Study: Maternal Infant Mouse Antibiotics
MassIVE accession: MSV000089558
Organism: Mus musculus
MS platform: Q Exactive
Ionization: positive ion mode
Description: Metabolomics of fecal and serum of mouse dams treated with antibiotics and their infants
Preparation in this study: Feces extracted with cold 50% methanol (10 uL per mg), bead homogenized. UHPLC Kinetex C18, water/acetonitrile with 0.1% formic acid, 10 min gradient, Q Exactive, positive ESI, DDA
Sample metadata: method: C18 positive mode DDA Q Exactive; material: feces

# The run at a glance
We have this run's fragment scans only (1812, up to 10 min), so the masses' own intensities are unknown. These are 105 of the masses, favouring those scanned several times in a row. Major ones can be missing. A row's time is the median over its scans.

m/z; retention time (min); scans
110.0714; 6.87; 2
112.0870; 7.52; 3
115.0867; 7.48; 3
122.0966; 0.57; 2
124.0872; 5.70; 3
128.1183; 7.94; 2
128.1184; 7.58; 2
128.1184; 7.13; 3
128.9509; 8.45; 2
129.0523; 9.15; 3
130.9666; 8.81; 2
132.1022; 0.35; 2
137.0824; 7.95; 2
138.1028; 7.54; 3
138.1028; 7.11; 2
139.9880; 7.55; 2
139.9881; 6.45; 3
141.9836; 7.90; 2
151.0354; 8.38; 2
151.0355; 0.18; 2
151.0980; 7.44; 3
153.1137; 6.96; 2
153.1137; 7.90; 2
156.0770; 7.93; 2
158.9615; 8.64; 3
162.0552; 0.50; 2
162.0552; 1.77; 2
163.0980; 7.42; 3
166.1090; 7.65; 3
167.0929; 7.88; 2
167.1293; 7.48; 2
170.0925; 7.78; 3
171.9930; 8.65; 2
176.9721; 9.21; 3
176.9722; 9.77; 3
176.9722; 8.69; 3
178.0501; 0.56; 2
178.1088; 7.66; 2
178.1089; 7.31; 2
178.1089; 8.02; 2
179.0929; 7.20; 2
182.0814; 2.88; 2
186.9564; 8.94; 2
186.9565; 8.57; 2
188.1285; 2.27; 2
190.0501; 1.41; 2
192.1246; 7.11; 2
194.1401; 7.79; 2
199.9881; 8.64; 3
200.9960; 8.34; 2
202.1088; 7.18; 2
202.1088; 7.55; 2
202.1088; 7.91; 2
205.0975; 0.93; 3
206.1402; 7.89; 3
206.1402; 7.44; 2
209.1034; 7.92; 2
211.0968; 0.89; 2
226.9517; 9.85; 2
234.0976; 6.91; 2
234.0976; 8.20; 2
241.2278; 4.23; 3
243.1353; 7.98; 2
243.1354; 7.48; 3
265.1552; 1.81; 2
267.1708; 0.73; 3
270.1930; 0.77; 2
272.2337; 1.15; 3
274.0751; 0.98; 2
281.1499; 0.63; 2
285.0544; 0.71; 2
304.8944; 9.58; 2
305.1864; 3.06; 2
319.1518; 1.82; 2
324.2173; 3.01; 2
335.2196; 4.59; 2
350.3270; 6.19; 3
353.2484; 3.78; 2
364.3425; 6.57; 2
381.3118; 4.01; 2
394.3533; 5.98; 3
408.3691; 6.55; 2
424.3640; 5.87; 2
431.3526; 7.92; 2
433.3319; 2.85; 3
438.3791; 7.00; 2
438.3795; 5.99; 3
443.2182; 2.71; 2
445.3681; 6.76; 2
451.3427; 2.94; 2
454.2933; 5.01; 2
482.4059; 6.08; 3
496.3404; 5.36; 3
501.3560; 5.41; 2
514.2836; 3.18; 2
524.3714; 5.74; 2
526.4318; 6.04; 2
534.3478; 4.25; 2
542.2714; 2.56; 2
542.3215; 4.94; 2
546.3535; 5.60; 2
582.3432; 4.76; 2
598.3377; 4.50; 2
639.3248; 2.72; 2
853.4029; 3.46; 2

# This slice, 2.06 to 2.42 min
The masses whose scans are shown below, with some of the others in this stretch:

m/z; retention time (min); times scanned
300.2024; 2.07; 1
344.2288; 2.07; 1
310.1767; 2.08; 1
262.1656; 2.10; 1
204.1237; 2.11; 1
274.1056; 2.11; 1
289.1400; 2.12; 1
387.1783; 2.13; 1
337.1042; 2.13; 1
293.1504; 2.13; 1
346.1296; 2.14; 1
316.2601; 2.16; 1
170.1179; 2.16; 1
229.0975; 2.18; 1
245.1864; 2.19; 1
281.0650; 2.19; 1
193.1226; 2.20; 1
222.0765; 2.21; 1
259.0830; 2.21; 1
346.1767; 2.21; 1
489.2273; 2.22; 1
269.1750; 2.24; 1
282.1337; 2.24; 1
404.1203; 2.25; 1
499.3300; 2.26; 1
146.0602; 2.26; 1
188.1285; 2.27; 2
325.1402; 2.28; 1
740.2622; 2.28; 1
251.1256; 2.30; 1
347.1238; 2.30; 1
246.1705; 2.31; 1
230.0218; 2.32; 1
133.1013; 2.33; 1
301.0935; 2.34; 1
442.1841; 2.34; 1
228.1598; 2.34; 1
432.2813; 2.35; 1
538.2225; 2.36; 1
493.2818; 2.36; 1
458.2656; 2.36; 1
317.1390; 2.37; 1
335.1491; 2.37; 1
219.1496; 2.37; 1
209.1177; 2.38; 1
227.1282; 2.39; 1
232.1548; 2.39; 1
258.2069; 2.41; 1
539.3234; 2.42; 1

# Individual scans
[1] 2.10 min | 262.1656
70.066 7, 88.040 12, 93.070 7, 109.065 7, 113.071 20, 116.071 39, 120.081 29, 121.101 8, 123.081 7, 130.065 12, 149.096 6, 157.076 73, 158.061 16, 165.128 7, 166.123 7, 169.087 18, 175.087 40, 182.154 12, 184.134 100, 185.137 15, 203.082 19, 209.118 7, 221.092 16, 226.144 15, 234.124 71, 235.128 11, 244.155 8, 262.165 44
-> Likely formula C12H23NO5 ([M+H]+, ion C12H24NO5+).

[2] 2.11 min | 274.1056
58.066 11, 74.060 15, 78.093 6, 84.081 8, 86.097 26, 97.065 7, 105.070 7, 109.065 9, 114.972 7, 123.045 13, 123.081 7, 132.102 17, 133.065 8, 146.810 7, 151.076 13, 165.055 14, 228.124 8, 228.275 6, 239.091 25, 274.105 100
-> Likely formula C13H17NO4 ([M+Na]+, ion C13H17NNaO4+). Class: Carboxylic acids and derivatives. This ion alone may not settle the call.
Peak formulas, by exact mass: 58.066: C3H8N+; 74.060: C3H8NO+; 84.081: C5H10N+ loss of C8H7NaO4; 86.097: C5H12N+ loss of C8H5NaO4; 97.065: C6H9O+ loss of C7H8NNaO3; 105.070: C8H9+ loss of C5H8NNaO4; 109.065: C7H9O+ loss of C6H8NNaO3; 123.045: C7H7O2+ loss of C6H10NNaO2; 123.081: C8H11O+ loss of C5H6NNaO3; 132.102: C6H14NO2+ loss of C7H3NaO2; 133.065: C9H9O+ loss of C4H8NNaO3; 151.076: C9H11O2+ loss of C4H6NNaO2; 165.055: C9H9O3+ loss of C4H8NNaO; 274.105: C13H17NNaO4+ precursor

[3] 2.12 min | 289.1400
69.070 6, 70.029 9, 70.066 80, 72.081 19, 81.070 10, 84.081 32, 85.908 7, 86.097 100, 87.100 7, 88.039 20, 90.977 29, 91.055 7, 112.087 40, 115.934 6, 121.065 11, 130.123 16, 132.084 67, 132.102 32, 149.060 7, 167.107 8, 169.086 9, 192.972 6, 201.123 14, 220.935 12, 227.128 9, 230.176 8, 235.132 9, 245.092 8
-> Likely formula C12H20N2O6 ([M+H]+, ion C12H21N2O6+). Class: Carboxylic acids and derivatives. This scan alone may not settle the call.
Peak formulas, by exact mass: 69.070: C5H9+; 70.029: C3H4NO+; 70.066: C4H8N+; 72.081: C4H10N+; 81.070: C6H9+; 84.081: C5H10N+; 86.097: C5H12N+; 88.039: C3H6NO2+; 91.055: C7H7+ loss of C5H14N2O6; 121.065: C8H9O+ loss of C4H12N2O5; 130.123: C7H16NO+ loss of C5H5NO5; 132.102: C6H14NO2+ loss of C6H7NO4; 149.060: C9H9O2+; 167.107: C10H15O2+ loss of C2H6N2O4; 169.086: C9H13O3+ loss of C3H8N2O3; 201.123: C9H17N2O3+ loss of C3H4O3

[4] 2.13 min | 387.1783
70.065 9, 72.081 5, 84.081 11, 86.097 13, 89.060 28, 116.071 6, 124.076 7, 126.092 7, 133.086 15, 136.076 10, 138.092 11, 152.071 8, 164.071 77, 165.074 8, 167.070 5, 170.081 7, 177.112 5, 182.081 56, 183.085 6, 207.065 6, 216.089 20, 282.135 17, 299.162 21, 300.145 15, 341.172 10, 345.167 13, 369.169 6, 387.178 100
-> Mass differences fit C2H2O to 345.167, CH2O2 to 341.172. Low-mass fragments fit 170.081 C8H12NO3+, 152.071 C8H10NO2+, 138.092 C8H12NO+, 136.076 C8H10NO+, 133.086 C6H13O3+, 126.092 C7H12NO+, 124.076 C7H10NO+, 116.071 C5H10NO2+, 89.060 C4H9O2+, 86.097 C5H12N+, 84.081 C5H10N+, 72.081 C4H10N+, 70.065 C4H8N+.

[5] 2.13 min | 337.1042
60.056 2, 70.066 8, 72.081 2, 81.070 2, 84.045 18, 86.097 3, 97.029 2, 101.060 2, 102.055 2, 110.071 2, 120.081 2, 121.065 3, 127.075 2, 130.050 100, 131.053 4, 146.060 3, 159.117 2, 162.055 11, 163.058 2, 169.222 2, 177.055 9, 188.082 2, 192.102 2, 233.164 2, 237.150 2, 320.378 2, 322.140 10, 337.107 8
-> Low-mass fragments fit 130.050 C5H8NO3+, 84.045 C4H6NO+, 70.066 C4H8N+.

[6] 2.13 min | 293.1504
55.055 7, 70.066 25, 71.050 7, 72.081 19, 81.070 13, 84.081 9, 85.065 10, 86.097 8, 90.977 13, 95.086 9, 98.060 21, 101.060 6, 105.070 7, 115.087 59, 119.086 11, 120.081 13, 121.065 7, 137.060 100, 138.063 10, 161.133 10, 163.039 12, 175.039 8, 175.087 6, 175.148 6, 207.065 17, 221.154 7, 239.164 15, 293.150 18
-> Likely formula C15H20N2O4 ([M+H]+, ion C15H21N2O4+). This scan alone may not settle the call.
Peak formulas, by exact mass: 55.055: C4H7+; 70.066: C4H8N+; 71.050: C4H7O+; 72.081: C4H10N+; 81.070: C6H9+; 84.081: C5H10N+; 85.065: C5H9O+; 86.097: C5H12N+; 95.086: C7H11+ loss of C8H10N2O4; 98.060: C5H8NO+ loss of C10H13NO3; 101.060: C5H9O2+ loss of C10H12N2O2; 105.070: C8H9+ loss of C7H12N2O4; 115.087: C5H11N2O+ loss of C10H10O3; 119.086: C9H11+ loss of C6H10N2O4; 120.081: C8H10N+ loss of C7H11NO4; 121.065: C8H9O+ loss of C7H12N2O3; 137.060: C8H9O2+ loss of C7H12N2O2; 161.133: C12H17+ loss of C3H4N2O4; 163.039: C9H7O3+ loss of C6H14N2O; 175.039: C10H7O3+ loss of C5H14N2O; 175.087: C10H11N2O+ loss of C5H10O3; 175.148: C13H19+ loss of C2H2N2O4; 207.065: C11H11O4+ loss of C4H10N2; 221.154: C14H21O2+ loss of CN2O2; 293.150: C15H21N2O4+ precursor

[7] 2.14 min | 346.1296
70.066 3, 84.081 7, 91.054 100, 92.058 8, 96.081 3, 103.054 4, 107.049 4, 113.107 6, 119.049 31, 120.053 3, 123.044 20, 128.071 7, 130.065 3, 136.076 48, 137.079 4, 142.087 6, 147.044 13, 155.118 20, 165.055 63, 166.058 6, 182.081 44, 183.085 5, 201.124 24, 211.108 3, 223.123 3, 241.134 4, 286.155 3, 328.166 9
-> Ion formula probably C18H20NO6+. Class: Carboxylic acids and derivatives.
Peak formulas, by exact mass: 84.081: C5H10N+; 91.054: C7H7+; 107.049: C7H7O+; 119.049: C8H7O+; 123.044: C7H7O2+; 128.071: C6H10NO2+; 136.076: C8H10NO+; 142.087: C7H12NO2+; 147.044: C9H7O2+ loss of C9H13NO4; 165.055: C9H9O3+ loss of C9H11NO3; 182.081: C9H12NO3+ loss of C9H8O3

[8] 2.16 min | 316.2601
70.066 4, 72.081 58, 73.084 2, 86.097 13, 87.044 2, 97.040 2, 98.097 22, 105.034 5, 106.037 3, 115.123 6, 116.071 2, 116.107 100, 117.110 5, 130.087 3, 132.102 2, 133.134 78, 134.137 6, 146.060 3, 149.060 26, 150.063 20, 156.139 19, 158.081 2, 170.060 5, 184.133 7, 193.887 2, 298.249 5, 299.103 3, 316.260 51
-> Likely formula C16H33N3O3 ([M+H]+, ion C16H34N3O3+). Class: Carboxylic acids and derivatives.
Peak formulas, by exact mass: 72.081: C4H10N+; 86.097: C5H12N+; 98.097: C6H12N+; 105.034: C7H5O+; 115.123: C6H15N2+; 116.107: C6H14NO+; 133.134: C6H17N2O+ loss of C10H17NO2; 149.060: C9H9O2+; 156.139: C9H18NO+ loss of C7H16N2O2; 184.133: C10H18NO2+ loss of C6H16N2O; 298.249: C16H32N3O2+ loss of H2O; 316.260: C16H34N3O3+ precursor

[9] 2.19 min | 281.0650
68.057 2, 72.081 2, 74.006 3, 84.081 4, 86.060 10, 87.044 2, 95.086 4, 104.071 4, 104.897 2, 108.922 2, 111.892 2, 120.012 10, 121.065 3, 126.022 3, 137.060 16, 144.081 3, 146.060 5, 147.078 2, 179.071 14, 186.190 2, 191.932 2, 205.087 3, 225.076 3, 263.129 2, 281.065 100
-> Composition C12H10N4NaO3+; not identified further. This ion alone may not settle the call.

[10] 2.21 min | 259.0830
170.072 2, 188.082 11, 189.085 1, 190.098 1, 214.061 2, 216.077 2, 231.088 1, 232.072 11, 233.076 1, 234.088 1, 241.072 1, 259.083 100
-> Likely formula C12H10N4O3 ([M+H]+, ion C12H11N4O3+). Class: Pteridines and derivatives.
Peak formulas, by exact mass: 170.072: C10H8N3+ loss of C2H3NO3; 188.082: C10H10N3O+ loss of C2HNO2; 214.061: C11H8N3O2+ loss of CH3NO; 216.077: C11H10N3O2+ loss of HNCO; 231.088: C11H11N4O2+ loss of CO; 232.072: C11H10N3O3+ loss of HCN; 241.072: C12H9N4O2+ loss of H2O; 259.083: C12H11N4O3+ precursor
Ranked candidates for C12H10N4O3 [M+H]+: 0.10 8-methoxy-7-methyl-1H-benzo[g]pteridine-2,4-dione, COc1cc2nc3[nH]c(=O)[nH]c(=O)c3nc2cc1C; 0.07 11-hydroxylumichrome, Cc1cc2nc3[nH]c(=O)[nH]c(=O)c3nc2cc1CO; 0.83 other

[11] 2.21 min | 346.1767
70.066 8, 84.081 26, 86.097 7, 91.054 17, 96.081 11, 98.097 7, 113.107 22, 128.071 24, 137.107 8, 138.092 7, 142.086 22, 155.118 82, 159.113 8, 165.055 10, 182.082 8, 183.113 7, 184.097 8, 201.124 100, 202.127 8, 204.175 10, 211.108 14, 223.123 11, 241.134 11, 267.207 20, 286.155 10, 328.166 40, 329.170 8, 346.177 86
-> Ion formula probably C18H24N3O4+.
Peak formulas, by exact mass: 70.066: C4H8N+; 84.081: C5H10N+; 86.097: C5H12N+; 91.054: C7H7+; 96.081: C6H10N+; 98.097: C6H12N+; 113.107: C6H13N2+; 128.071: C6H10NO2+; 137.107: C8H13N2+; 138.092: C8H12NO+; 142.086: C7H12NO2+; 155.118: C8H15N2O+ loss of C10H9NO3; 159.113: C7H15N2O2+ loss of C11H9NO2; 165.055: C9H9O3+ loss of C9H15N3O; 182.082: C9H12NO3+ loss of C9H12N2O; 183.113: C9H15N2O2+ loss of C9H9NO2; 184.097: C9H14NO3+ loss of C9H10N2O; 201.124: C9H17N2O3+ loss of C9H7NO; 204.175: C14H22N+ loss of C4H2N2O4; 211.108: C10H15N2O3+ loss of C8H9NO; 223.123: C15H15N2+ loss of C3H9NO4; 241.134: C15H17N2O+ loss of C3H7NO3; 286.155: C16H20N3O2+ loss of C2H4O2; 328.166: C18H22N3O3+ loss of H2O; 346.177: C18H24N3O4+ precursor
Ranked candidates for C18H23N3O4 [M+H]+: 0.16 CC(=O)NC(CCCCNCC(=O)c1c[nH]c2ccccc12)C(=O)O (in silico); 0.84 other

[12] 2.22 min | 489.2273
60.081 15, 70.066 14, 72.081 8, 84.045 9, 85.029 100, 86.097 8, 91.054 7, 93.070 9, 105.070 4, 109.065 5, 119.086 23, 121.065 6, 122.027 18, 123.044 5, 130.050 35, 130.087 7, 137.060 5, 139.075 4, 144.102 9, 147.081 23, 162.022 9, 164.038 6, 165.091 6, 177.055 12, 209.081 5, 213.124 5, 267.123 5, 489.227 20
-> Low-mass fragments fit 165.091 C10H13O2+, 144.102 C7H14NO2+, 130.087 C6H12NO2+, 130.050 C5H8NO3+, 121.065 C8H9O+, 119.086 C9H11+, 109.065 C7H9O+, 93.070 C7H9+, 91.054 C7H7+, 86.097 C5H12N+, 85.029 C4H5O2+, 84.045 C4H6NO+, 72.081 C4H10N+, 70.066 C4H8N+, 60.081 C3H10N+. Tentative formulas, best first: C22H37N2O8S+, score 0.26.

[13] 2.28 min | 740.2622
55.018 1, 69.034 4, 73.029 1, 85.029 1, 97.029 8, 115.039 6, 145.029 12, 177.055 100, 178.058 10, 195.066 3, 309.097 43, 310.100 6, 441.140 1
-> Likely formula C30H42O20 ([M+NH4]+, ion C30H46NO20+). Class: Cinnamic acids and derivatives.
Peak formulas, by exact mass: 69.034: C4H5O+; 97.029: C5H5O2+; 115.039: C5H7O3+; 145.029: C9H5O2+; 177.055: C10H9O3+; 309.097: C15H17O7+
Ranked candidates for C30H42O20 [M+NH4]+: 0.09 COc1cc(C=CC(=O)OCC2OC(OC3C(O)COC(OC4COC(OC5COC(O)C(O)C5O)C(O)C4O)C3O)C(O)C2O)ccc1O; 0.07 COc1cc(C=CC(=O)OCC2OC(OC3C(O)COC(OC4COC(O)C(O)C4O)C3O)C(OC3OCC(O)C(O)C3O)C2O)ccc1O; 0.04 COc1cc(C=CC(=O)OCC2OC(OC3C(OC4OCC(O)C(O)C4O)COC(OC(CO)C(O)C(O)C=O)C3O)C(O)C2O)ccc1O; 0.80 other

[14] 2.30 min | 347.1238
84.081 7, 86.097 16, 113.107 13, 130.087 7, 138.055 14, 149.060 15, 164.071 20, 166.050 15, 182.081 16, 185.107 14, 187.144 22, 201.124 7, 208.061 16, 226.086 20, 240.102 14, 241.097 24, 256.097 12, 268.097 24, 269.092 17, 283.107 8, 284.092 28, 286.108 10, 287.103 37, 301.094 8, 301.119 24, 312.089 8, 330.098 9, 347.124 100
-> Ion formula probably C17H19N2O6+.
Peak formulas, by exact mass: 84.081: C5H10N+; 86.097: C5H12N+; 113.107: C6H13N2+; 130.087: C6H12NO2+; 138.055: C7H8NO2+; 149.060: C9H9O2+ loss of C8H10N2O4; 164.071: C9H10NO2+ loss of C8H9NO4; 166.050: C8H8NO3+ loss of C9H11NO3; 182.081: C9H12NO3+ loss of C8H7NO3; 185.107: C12H13N2+ loss of C5H6O6; 208.061: C10H10NO4+ loss of C7H9NO2; 226.086: C14H12NO2+ loss of C3H7NO4; 240.102: C15H14NO2+ loss of C2H5NO4; 241.097: C14H13N2O2+ loss of C3H6O4; 256.097: C15H14NO3+ loss of C2H5NO3; 268.097: C16H14NO3+ loss of CH5NO3; 269.092: C15H13N2O3+ loss of C2H6O3; 283.107: C16H15N2O3+ loss of CH2O2 + H2O; 284.092: C16H14NO4+ loss of CH5NO2; 286.108: C16H16NO4+ loss of CH3NO2; 287.103: C15H15N2O4+ loss of C2H4O2; 301.119: C16H17N2O4+ loss of CH2O2; 330.098: C17H16NO6+ loss of NH3; 347.124: C17H19N2O6+ precursor

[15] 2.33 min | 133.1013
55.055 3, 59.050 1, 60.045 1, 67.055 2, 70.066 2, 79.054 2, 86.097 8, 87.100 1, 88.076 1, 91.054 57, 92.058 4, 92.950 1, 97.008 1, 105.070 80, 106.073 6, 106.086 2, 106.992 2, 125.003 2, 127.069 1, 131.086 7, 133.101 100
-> Composition C10H13+; not identified further. May be an in-source fragment.
Peak formulas, by exact mass: 91.054: C7H7+ loss of C3H6; 105.070: C8H9+ loss of C2H4; 133.101: C10H13+ precursor

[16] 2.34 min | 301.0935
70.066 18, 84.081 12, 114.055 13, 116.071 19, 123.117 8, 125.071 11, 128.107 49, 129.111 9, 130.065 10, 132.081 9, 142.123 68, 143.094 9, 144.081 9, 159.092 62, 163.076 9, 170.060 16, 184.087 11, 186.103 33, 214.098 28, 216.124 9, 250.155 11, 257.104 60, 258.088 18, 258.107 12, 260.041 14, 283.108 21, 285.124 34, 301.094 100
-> Ion formula probably C14H13N4O4+. This spectrum alone may not be enough to confirm it.

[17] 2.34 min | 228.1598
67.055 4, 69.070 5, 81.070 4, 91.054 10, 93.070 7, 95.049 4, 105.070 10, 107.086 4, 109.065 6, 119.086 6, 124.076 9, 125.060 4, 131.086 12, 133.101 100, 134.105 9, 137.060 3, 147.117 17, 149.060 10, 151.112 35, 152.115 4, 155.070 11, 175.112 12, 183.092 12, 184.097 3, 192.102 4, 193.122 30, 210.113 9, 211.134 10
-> Composition C12H22NO3+; not identified further.
Peak formulas, by exact mass: 67.055: C5H7+ loss of C7H15NO3; 69.070: C5H9+ loss of C7H13NO3; 91.054: C7H7+; 93.070: C7H9+ loss of C5H13NO3; 105.070: C8H9+; 107.086: C8H11+ loss of C4H11NO3; 109.065: C7H9O+ loss of C5H13NO2; 119.086: C9H11+; 131.086: C10H11+; 133.101: C10H13+; 147.117: C11H15+; 151.112: C10H15O+ loss of C2H7NO2; 155.070: C8H11O3+ loss of C4H11N; 175.112: C12H15O+ loss of 2 H2O + NH3; 193.122: C12H17O2+ loss of H2O + NH3; 211.134: C12H19O3+ loss of NH3

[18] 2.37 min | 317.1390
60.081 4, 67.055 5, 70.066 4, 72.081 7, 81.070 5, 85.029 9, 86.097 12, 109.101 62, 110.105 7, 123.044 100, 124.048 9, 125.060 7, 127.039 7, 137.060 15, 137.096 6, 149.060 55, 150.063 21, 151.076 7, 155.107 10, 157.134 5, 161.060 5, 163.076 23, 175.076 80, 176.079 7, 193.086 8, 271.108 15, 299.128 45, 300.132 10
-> Level 4: C18H21O5+.
Peak formulas, by exact mass: 67.055: C5H7+; 81.070: C6H9+; 85.029: C4H5O2+; 109.101: C8H13+; 123.044: C7H7O2+ loss of C11H14O3; 125.060: C7H9O2+ loss of C11H12O3; 127.039: C6H7O3+ loss of C12H14O2; 137.060: C8H9O2+ loss of C10H12O3; 137.096: C9H13O+ loss of C9H8O4; 149.060: C9H9O2+ loss of C9H12O3; 151.076: C9H11O2+ loss of C9H10O3; 155.107: C9H15O2+ loss of C9H6O3; 161.060: C10H9O2+ loss of C8H12O3; 163.076: C10H11O2+ loss of C8H10O3; 175.076: C11H11O2+ loss of C7H10O3; 193.086: C11H13O3+ loss of C7H8O2; 299.128: C18H19O4+ loss of H2O

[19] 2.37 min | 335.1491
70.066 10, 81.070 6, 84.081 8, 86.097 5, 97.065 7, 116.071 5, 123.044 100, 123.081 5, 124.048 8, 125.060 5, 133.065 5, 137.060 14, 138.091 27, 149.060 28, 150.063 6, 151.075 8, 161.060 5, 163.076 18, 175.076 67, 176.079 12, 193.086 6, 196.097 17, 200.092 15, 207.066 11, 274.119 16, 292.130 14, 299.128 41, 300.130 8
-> Likely formula C18H22O6 ([M+H]+, ion C18H23O6+).
Peak formulas, by exact mass: 81.070: C6H9+; 97.065: C6H9O+; 123.044: C7H7O2+; 123.081: C8H11O+; 125.060: C7H9O2+; 133.065: C9H9O+; 137.060: C8H9O2+ loss of C10H14O4; 149.060: C9H9O2+ loss of C9H14O4; 151.075: C9H11O2+ loss of C9H12O4; 161.060: C10H9O2+ loss of C8H14O4; 163.076: C10H11O2+ loss of C8H12O4; 175.076: C11H11O2+ loss of C7H12O4; 193.086: C11H13O3+ loss of C7H10O3; 207.066: C11H11O4+ loss of C7H12O2; 299.128: C18H19O4+ loss of 2 H2O

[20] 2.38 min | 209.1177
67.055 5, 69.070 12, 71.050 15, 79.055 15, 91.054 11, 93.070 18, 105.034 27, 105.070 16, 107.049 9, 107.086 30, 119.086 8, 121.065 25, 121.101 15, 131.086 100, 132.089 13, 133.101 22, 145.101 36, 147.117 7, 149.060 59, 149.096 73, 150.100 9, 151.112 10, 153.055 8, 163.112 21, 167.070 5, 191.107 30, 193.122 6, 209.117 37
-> Composition C12H17O3+; not identified further.
Peak formulas, by exact mass: 67.055: C5H7+ loss of C7H10O3; 69.070: C5H9+ loss of C7H8O3; 71.050: C4H7O+ loss of C8H10O2; 79.055: C6H7+ loss of C6H10O3; 91.054: C7H7+ loss of C5H10O3; 93.070: C7H9+ loss of C5H8O3; 105.034: C7H5O+ loss of C5H12O2; 105.070: C8H9+ loss of C4H8O3; 107.049: C7H7O+ loss of C5H10O2; 107.086: C8H11+ loss of C4H6O3; 119.086: C9H11+ loss of C3H6O3; 121.065: C8H9O+ loss of C4H8O2; 121.101: C9H13+ loss of C3H4O3; 131.086: C10H11+ loss of C2H6O3; 133.101: C10H13+ loss of C2H4O3; 145.101: C11H13+ loss of CH2O2 + H2O; 147.117: C11H15+ loss of CH2O3; 149.060: C9H9O2+ loss of C3H8O; 149.096: C10H13O+ loss of C2H4O2; 151.112: C10H15O+ loss of C2H2O2; 153.055: C8H9O3+ loss of C4H8; 163.112: C11H15O+ loss of CH2O2; 167.070: C9H11O3+ loss of C3H6; 191.107: C12H15O2+ loss of H2O; 209.117: C12H17O3+ precursor

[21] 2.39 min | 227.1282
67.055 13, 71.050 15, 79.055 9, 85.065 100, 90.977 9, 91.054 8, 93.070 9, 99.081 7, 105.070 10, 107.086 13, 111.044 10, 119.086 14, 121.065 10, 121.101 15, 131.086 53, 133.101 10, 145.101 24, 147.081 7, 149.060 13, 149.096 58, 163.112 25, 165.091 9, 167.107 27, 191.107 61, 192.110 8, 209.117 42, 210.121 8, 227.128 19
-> Formula C12H18O4, ion [M+H]+. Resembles 12-hydroxyjasmonic acid (C(C(=O)O)C1CCC(=O)C1CC=CCCO) but not peak for peak; possibly an isomer. (Lipids and lipid-like molecules / Fatty Acyls).
Peak formulas, by exact mass: 67.055: C5H7+ loss of C7H12O4; 71.050: C4H7O+ loss of C8H12O3; 79.055: C6H7+ loss of C6H12O4; 85.065: C5H9O+ loss of C7H10O3; 93.070: C7H9+ loss of C5H10O4; 105.070: C8H9+ loss of C4H10O4; 111.044: C6H7O2+ loss of C6H12O2; 119.086: C9H11+ loss of C3H8O4; 131.086: C10H11+; 145.101: C11H13+; 147.081: C10H11O+; 149.096: C10H13O+ loss of C2H6O3; 163.112: C11H15O+ loss of CH2O2 + H2O; 165.091: C10H13O2+ loss of C2H6O2; 167.107: C10H15O2+ loss of C2H4O2; 191.107: C12H15O2+ loss of 2 H2O; 209.117: C12H17O3+ loss of H2O; 227.128: C12H19O4+ precursor

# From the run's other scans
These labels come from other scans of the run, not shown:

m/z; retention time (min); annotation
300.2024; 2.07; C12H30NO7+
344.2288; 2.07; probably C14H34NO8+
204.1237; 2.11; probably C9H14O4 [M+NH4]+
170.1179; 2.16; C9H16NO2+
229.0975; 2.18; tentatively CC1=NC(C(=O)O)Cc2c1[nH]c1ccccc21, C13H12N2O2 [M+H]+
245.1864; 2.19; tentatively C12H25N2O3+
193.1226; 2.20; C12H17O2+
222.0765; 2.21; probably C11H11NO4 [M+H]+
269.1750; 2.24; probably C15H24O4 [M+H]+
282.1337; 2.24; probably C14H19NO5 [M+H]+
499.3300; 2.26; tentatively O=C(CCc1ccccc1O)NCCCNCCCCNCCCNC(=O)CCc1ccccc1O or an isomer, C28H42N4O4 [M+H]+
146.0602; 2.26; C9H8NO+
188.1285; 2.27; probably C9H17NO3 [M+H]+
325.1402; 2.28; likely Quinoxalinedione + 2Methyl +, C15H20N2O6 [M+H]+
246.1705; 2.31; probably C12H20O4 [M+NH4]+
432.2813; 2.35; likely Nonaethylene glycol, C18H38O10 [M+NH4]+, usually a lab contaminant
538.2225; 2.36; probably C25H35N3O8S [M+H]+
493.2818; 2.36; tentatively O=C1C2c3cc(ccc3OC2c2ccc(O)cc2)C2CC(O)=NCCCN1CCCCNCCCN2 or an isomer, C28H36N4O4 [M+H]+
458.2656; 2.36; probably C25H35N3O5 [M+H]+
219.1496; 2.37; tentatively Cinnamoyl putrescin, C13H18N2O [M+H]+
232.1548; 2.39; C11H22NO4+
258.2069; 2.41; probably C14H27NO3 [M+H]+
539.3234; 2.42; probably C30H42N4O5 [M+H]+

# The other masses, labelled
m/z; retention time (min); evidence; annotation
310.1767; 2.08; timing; probably [M+NH4]+ of the molecule that gives 293.1504 (C15H20N2O4)
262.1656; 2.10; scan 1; probably C12H23NO5 [M+H]+
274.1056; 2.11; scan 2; probably C13H17NO4 [M+Na]+
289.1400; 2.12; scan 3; probably C12H20N2O6 [M+H]+
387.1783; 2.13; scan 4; unassigned
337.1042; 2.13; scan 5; unassigned
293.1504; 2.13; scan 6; probably C15H20N2O4 [M+H]+
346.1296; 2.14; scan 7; tentatively C18H20NO6+
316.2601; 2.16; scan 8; probably C16H33N3O3 [M+H]+
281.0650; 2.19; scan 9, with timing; probably [M+Na]+ of the molecule that gives 259.0830 (C12H10N4O3)
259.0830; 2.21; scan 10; probably C12H10N4O3 [M+H]+
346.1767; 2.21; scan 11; tentatively C18H24N3O4+
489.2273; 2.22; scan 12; unassigned
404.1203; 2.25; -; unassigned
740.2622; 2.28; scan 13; probably C30H42O20 [M+NH4]+
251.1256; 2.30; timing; probably [M+Na]+ of the molecule that gives 246.1705 (C12H20O4)
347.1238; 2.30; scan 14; tentatively C17H19N2O6+
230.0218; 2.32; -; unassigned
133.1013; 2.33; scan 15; C10H13+
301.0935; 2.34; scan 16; tentatively C14H13N4O4+
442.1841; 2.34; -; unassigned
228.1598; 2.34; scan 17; C12H22NO3+
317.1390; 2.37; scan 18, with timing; probably [M+H-H2O]+ of the molecule that gives 335.1491 (C18H22O6)
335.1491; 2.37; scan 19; probably C18H22O6 [M+H]+
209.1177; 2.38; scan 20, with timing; probably [M+H-H2O]+ of the molecule that gives 227.1282 (tentatively 12-hydroxyjasmonic acid or an isomer)
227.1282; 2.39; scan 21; tentatively 12-hydroxyjasmonic acid or an isomer, C12H18O4 [M+H]+

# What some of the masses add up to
- At 2.13 min, 2 masses probably come from one molecule, C15H20N2O4: 293.1504 [M+H]+ and 310.1767 [M+NH4]+.
- At 2.21 min, 2 masses probably come from one molecule, C12H10N4O3: 259.0830 [M+H]+ and 281.0650 [M+Na]+.
- At 2.31 min, 2 masses probably come from one molecule, C12H20O4: 246.1705 [M+NH4]+ and 251.1256 [M+Na]+.
- At 2.37 min, 2 masses probably come from one molecule, C18H22O6: 335.1491 [M+H]+ and 317.1390 [M+H-H2O]+.
- At 2.39 min, 2 masses probably come from one molecule, tentatively 12-hydroxyjasmonic acid or an isomer (C12H18O4): 227.1282 [M+H]+ and 209.1177 [M+H-H2O]+.